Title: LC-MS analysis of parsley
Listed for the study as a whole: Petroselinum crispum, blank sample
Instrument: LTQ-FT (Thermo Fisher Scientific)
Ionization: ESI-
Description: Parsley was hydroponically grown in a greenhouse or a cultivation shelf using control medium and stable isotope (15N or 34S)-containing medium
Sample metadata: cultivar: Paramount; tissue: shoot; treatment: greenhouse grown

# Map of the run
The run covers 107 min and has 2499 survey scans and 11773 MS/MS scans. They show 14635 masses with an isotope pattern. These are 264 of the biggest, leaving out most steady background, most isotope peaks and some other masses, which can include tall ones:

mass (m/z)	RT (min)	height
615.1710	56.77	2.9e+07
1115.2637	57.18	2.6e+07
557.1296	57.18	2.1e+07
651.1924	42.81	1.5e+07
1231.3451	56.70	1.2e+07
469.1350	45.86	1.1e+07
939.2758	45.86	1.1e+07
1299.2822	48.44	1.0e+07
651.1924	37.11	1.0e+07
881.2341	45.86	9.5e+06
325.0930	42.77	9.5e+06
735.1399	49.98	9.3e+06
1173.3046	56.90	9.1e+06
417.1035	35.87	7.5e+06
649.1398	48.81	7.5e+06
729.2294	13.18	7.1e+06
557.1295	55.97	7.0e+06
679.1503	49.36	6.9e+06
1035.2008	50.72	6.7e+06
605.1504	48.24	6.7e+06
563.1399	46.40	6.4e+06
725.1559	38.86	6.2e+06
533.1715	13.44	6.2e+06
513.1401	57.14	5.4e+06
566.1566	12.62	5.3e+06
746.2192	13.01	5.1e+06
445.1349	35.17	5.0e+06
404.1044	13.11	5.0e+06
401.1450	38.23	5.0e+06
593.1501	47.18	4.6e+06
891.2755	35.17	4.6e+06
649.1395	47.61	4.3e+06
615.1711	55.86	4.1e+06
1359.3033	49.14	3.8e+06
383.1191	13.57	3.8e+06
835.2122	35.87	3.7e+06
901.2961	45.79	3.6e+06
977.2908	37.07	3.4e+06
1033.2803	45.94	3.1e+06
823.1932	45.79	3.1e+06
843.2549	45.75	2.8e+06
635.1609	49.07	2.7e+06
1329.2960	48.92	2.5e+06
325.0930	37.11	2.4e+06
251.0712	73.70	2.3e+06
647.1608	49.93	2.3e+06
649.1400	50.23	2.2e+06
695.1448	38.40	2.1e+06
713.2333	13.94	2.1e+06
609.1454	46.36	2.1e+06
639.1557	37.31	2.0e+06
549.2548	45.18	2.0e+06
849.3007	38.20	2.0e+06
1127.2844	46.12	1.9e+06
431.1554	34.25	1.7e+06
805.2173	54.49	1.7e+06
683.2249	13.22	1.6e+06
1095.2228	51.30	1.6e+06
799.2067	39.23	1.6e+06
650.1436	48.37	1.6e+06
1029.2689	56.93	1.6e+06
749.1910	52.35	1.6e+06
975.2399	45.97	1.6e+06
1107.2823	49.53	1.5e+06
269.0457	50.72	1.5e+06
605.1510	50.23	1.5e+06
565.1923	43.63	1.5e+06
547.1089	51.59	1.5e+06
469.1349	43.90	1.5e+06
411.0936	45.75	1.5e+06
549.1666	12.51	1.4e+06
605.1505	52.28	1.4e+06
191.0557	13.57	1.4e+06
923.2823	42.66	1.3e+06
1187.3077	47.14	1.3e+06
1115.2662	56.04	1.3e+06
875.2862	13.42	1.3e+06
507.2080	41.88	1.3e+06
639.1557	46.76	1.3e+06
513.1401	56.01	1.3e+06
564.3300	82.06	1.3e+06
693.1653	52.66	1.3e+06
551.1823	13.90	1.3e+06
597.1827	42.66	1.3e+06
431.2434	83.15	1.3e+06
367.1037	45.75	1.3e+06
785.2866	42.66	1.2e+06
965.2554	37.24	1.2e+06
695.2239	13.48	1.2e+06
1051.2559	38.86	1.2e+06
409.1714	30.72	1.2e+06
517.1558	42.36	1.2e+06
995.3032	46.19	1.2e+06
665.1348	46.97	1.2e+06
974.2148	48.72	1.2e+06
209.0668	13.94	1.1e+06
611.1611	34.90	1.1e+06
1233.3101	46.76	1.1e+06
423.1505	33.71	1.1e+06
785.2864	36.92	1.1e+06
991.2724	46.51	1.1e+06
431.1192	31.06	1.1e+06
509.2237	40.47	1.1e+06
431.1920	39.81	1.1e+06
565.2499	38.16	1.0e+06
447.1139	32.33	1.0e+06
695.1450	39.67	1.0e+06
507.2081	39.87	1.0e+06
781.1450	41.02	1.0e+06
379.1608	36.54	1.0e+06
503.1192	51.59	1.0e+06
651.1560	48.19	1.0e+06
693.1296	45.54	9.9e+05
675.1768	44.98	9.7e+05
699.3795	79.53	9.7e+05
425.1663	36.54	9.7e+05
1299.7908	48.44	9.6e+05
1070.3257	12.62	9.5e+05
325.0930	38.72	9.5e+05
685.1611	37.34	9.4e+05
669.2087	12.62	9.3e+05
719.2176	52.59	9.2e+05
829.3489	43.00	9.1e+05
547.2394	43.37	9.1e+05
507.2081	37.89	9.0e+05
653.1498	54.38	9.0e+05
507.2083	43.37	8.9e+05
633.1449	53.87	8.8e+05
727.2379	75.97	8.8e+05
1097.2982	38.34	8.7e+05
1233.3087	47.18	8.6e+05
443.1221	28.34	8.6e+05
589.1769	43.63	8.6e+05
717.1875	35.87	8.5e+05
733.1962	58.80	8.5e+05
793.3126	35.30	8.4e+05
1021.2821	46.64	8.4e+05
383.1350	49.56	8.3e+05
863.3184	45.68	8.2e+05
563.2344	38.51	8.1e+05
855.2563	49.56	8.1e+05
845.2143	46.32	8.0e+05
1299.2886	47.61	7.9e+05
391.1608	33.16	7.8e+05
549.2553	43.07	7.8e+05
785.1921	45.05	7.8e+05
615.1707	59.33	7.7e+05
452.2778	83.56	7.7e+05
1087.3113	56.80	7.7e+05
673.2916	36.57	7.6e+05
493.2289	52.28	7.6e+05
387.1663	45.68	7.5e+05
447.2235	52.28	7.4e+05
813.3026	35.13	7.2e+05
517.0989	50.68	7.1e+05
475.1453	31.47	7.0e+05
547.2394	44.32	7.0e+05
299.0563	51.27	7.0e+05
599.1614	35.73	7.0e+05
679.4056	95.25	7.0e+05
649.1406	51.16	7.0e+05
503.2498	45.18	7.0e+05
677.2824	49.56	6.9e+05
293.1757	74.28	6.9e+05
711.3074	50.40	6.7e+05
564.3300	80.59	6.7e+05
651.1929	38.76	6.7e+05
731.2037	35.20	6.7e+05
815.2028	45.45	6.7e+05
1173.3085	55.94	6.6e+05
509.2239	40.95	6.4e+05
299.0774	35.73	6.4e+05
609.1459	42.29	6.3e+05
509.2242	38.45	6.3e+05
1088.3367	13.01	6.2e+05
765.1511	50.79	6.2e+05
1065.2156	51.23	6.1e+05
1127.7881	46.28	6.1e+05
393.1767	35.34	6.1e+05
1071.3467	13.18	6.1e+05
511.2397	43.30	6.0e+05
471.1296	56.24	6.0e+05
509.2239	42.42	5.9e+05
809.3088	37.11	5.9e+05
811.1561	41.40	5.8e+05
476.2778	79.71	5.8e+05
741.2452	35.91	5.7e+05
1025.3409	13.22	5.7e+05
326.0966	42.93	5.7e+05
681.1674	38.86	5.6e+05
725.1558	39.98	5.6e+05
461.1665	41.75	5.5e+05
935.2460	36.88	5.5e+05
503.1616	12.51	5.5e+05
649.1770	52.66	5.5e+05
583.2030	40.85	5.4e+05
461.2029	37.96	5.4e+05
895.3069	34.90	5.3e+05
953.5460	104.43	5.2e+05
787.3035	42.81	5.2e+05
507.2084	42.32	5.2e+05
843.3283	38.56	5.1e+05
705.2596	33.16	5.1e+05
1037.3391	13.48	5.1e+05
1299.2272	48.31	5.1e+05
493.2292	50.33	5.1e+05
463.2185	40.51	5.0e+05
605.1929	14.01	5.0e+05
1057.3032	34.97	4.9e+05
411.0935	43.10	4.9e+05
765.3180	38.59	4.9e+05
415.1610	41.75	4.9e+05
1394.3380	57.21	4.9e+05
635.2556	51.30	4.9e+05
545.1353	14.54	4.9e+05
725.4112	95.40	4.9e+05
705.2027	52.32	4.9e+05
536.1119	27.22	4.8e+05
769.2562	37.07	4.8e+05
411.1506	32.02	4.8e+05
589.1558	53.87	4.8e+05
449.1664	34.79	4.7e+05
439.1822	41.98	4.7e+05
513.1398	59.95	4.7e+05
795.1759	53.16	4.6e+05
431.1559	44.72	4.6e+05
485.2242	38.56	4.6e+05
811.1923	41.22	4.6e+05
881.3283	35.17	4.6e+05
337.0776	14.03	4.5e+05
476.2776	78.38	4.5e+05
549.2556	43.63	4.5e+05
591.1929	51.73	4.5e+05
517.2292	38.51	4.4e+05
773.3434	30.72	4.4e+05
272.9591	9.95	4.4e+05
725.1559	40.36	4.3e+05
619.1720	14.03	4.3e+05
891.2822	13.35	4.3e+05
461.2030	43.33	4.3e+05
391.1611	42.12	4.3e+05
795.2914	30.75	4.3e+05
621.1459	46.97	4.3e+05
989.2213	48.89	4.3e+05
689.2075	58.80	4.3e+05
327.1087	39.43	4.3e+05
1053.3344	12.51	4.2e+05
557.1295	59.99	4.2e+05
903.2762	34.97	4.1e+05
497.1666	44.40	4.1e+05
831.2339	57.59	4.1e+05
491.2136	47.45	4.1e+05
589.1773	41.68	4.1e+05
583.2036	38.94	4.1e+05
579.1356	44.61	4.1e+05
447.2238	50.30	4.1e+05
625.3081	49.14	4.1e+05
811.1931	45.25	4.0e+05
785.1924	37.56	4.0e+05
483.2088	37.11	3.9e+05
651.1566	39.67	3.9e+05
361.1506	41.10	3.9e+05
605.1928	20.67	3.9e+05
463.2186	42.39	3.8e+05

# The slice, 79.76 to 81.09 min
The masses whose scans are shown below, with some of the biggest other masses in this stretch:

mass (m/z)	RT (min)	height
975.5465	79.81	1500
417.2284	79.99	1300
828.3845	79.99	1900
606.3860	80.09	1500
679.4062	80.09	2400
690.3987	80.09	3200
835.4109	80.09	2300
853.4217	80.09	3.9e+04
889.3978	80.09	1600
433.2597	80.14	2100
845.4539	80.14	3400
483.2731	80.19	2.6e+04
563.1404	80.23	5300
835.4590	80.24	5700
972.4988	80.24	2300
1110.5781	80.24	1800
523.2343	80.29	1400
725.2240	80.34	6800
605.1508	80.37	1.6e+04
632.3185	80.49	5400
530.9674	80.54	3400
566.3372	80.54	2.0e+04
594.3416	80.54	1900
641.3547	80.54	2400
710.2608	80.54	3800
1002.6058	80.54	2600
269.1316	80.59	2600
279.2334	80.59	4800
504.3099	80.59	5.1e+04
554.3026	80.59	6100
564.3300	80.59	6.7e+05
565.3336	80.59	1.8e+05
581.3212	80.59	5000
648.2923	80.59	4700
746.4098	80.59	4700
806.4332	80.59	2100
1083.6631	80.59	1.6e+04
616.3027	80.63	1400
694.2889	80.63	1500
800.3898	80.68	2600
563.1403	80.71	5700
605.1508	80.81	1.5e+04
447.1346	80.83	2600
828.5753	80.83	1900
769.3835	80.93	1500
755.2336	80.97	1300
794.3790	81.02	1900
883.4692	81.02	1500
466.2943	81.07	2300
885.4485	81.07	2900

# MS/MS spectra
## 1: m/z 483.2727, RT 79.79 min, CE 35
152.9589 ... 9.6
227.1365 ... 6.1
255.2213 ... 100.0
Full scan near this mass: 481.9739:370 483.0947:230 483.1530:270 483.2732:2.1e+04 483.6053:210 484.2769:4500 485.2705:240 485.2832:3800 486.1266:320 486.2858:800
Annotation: Tentative composition C22H44O9P-. A better scan would help confirm this. Some main peaks are unassigned, so the spectrum may be mixed.

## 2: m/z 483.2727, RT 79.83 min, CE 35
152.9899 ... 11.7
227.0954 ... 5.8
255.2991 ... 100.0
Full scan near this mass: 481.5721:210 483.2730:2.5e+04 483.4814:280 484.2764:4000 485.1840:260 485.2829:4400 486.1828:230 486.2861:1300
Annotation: Tentative composition C22H44O9P-. Some main peaks are unassigned, so the spectrum may be mixed.

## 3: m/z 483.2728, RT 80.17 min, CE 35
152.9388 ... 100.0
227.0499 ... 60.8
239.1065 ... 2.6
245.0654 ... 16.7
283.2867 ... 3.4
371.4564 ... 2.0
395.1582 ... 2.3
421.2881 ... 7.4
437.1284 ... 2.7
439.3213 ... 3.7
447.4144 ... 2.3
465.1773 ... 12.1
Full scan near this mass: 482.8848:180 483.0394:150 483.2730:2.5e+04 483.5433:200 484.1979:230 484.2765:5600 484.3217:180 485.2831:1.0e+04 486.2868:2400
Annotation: Tentative composition C22H44O9P-. A better scan would help confirm this. Some main peaks are unassigned, so the spectrum may be mixed.

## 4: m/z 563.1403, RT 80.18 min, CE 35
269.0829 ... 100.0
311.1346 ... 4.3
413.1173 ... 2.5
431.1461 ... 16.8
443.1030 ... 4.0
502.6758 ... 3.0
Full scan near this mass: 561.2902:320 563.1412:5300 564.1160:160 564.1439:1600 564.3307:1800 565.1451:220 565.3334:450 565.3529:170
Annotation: Ion C26H27O14-, likely [M-H]- of C26H28O14; structure open. A better scan would help confirm this. Estimated probability 0.77.
Peak formulas, by exact mass:
- 269.0829 = C16H13O4-

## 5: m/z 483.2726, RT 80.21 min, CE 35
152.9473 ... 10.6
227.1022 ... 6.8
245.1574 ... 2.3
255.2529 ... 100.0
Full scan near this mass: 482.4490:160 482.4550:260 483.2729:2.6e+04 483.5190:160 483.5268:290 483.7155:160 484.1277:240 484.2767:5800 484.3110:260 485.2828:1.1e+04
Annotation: Tentative composition C22H44O9P-. A better scan would help confirm this. Some main peaks are unassigned, so the spectrum may be mixed.

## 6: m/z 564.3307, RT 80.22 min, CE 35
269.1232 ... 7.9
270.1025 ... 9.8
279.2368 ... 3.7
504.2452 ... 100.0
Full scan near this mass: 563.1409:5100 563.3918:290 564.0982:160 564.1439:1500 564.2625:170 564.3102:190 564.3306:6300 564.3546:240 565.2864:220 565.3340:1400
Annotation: Tentative composition C27H51NO9P-.

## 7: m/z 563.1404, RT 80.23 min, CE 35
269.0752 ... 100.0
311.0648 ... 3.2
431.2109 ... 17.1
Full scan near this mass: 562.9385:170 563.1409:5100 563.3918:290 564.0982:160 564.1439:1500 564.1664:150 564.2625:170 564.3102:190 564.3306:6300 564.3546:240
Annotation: Tentative composition C26H27O14-. A better scan would help confirm this. Some main peaks are unassigned, so the spectrum may be mixed.

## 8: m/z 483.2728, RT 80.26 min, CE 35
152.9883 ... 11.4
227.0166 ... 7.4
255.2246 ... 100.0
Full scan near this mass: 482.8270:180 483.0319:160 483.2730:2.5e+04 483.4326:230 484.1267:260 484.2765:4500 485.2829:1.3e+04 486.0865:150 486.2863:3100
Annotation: Likely the lipid LPG 16:0 (C22H45O9P, [M-H]-). Estimated probability 0.71.

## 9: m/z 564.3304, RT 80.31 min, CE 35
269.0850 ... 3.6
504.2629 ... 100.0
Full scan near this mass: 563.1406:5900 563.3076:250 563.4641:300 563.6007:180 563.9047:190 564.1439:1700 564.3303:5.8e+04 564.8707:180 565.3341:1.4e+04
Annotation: Tentative composition C27H51NO9P-. A better scan would help confirm this. Some main peaks are unassigned, so the spectrum may be mixed.

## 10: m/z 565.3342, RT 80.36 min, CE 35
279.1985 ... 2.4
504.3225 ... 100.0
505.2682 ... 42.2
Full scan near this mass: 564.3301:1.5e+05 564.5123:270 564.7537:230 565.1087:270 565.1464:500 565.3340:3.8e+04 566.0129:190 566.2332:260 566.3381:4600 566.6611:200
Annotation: Tentative composition C27H51NO9P-. What was isolated is the M+1 isotope of that ion. Estimated probability 0.86.

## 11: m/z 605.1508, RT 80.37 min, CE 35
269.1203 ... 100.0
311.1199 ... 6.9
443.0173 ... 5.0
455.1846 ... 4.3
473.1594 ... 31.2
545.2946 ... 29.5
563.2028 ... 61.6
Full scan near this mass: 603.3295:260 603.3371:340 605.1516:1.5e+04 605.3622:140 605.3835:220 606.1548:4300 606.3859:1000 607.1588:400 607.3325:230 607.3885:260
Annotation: Tentative composition C28H29O15-. A better scan would help confirm this. Some main peaks are unassigned, so the spectrum may be mixed.

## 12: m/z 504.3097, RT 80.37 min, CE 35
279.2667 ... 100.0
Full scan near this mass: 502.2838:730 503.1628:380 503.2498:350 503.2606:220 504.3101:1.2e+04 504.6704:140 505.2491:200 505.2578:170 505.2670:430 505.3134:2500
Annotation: Tentative composition C25H47NO7P-. A better scan would help confirm this.

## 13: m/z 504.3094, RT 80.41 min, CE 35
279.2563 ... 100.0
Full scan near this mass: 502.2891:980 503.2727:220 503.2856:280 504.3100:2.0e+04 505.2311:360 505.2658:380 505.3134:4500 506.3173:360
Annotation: Tentative composition C25H47NO7P-. A better scan would help confirm this. Estimated probability 0.71.
Structure candidates for C25H48NO7P [M-H]-, most likely first:
- CCCCCC=CCC=CCCCCCCCC(=O)OC(CO)COP(=O)(O)OCCN(C)C (11%)
- other (89%)

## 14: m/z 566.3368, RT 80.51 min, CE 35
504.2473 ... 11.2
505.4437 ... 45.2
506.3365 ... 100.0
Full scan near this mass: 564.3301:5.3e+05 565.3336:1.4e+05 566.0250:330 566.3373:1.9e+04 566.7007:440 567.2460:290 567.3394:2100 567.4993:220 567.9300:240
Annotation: Tentative composition C27H51NO9P-. What was isolated is the M+2 isotope of that ion. Estimated probability 0.64.

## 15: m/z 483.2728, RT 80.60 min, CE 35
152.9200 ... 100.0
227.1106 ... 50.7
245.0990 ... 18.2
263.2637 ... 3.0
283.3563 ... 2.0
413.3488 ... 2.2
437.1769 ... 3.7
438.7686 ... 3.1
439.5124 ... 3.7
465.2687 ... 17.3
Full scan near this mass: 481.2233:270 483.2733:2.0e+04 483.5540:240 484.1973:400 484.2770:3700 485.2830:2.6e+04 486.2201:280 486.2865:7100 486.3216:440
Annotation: Tentative composition C22H44O9P-. A better scan would help confirm this. Some main peaks are unassigned, so the spectrum may be mixed.

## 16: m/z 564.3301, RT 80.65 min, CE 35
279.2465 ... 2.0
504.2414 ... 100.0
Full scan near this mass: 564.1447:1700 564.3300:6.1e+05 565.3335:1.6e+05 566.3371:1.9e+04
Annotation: Tentative composition C27H51NO9P-. A better scan would help confirm this. Some main peaks are unassigned, so the spectrum may be mixed.

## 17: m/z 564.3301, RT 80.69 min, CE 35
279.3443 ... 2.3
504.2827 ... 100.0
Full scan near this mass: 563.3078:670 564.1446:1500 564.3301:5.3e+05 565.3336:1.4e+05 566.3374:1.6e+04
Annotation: Tentative composition C27H51NO9P-. A better scan would help confirm this.

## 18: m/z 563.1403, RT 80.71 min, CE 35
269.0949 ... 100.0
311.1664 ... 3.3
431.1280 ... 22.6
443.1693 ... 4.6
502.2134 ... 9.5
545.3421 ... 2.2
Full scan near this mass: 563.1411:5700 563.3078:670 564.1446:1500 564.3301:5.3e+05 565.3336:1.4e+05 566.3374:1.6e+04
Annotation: Tentative composition C26H27O14-. A better scan would help confirm this.

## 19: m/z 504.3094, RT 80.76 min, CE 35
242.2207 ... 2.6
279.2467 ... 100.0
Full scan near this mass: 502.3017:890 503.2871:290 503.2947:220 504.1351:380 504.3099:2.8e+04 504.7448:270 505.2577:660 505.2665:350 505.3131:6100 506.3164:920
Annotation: Tentative composition C25H47NO7P-. Another ion of the same compound would help confirm this. Estimated probability 0.87.

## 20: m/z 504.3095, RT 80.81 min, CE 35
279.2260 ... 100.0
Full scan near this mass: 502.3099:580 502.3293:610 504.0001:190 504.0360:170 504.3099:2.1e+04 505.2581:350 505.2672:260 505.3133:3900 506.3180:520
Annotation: Tentative composition C25H47NO7P-. Another ion of the same compound would help confirm this. Estimated probability 0.84.

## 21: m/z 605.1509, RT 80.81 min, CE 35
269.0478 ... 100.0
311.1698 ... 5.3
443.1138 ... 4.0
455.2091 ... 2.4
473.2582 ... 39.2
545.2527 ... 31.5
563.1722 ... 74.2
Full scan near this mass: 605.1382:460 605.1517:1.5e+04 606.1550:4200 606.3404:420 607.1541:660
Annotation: Tentative composition C28H29O15-. Some main peaks are unassigned, so the spectrum may be mixed.

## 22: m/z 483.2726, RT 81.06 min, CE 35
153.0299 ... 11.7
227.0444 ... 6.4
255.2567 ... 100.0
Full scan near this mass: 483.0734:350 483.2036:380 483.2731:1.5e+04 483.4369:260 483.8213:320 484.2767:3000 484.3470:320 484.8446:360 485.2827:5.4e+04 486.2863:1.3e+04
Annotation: Tentative composition C22H44O9P-. A better scan would help confirm this. Some main peaks are unassigned, so the spectrum may be mixed.

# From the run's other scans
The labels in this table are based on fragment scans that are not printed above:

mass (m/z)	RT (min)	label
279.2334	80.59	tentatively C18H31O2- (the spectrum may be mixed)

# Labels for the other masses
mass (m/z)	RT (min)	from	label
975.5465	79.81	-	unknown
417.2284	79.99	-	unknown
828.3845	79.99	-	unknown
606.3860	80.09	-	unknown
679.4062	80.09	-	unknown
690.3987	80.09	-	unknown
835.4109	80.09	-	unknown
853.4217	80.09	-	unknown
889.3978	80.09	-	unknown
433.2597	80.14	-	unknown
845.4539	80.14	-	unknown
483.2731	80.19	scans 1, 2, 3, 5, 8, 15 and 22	likely LPG 16:0, C22H45O9P [M-H]-
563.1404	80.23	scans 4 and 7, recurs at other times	probably C26H28O14 [M-H]- (perhaps background, or a peak's tail)
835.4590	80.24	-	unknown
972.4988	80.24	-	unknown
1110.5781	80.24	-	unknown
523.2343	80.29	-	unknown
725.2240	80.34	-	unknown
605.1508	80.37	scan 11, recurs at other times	tentatively C28H29O15- (the spectrum may be mixed) (perhaps background, or a peak's tail)
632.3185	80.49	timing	probably [M+HCOO+HCOONa]- of the molecule that gives 564.3300 (tentatively C26H50NO7P)
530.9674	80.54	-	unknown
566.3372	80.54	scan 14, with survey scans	probably an isotope peak of 564.3300
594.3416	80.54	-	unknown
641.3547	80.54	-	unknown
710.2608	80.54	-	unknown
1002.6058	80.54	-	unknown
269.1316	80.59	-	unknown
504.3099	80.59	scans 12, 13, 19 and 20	tentatively C25H47NO7P-
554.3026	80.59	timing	probably [M+Cl]- of the molecule that gives 564.3300 (tentatively C26H50NO7P)
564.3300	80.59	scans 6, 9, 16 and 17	tentatively C27H51NO9P-, which with 554.3026, 581.3212 and 632.3185 fits [M+HCOO]- of C26H50NO7P
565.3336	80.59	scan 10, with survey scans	probably an isotope peak of 564.3300
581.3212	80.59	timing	probably [M+NO3]- of the molecule that gives 564.3300 (tentatively C26H50NO7P)
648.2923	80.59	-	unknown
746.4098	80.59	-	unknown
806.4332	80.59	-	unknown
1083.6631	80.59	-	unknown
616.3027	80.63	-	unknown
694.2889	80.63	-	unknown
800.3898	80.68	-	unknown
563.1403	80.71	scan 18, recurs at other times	tentatively C26H27O14- (perhaps background, or a peak's tail)
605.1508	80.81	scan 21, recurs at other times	tentatively C28H29O15- (the spectrum may be mixed) (perhaps background, or a peak's tail)
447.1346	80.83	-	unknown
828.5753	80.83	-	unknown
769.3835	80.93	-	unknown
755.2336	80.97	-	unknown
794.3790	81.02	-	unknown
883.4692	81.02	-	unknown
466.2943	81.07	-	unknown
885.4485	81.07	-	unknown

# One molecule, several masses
- At 80.59 min, 4 masses probably come from one molecule, C26H50NO7P: 564.3300 [M+HCOO]-, 554.3026 [M+Cl]-, 581.3212 [M+NO3]- and 632.3185 [M+HCOO+HCOONa]-.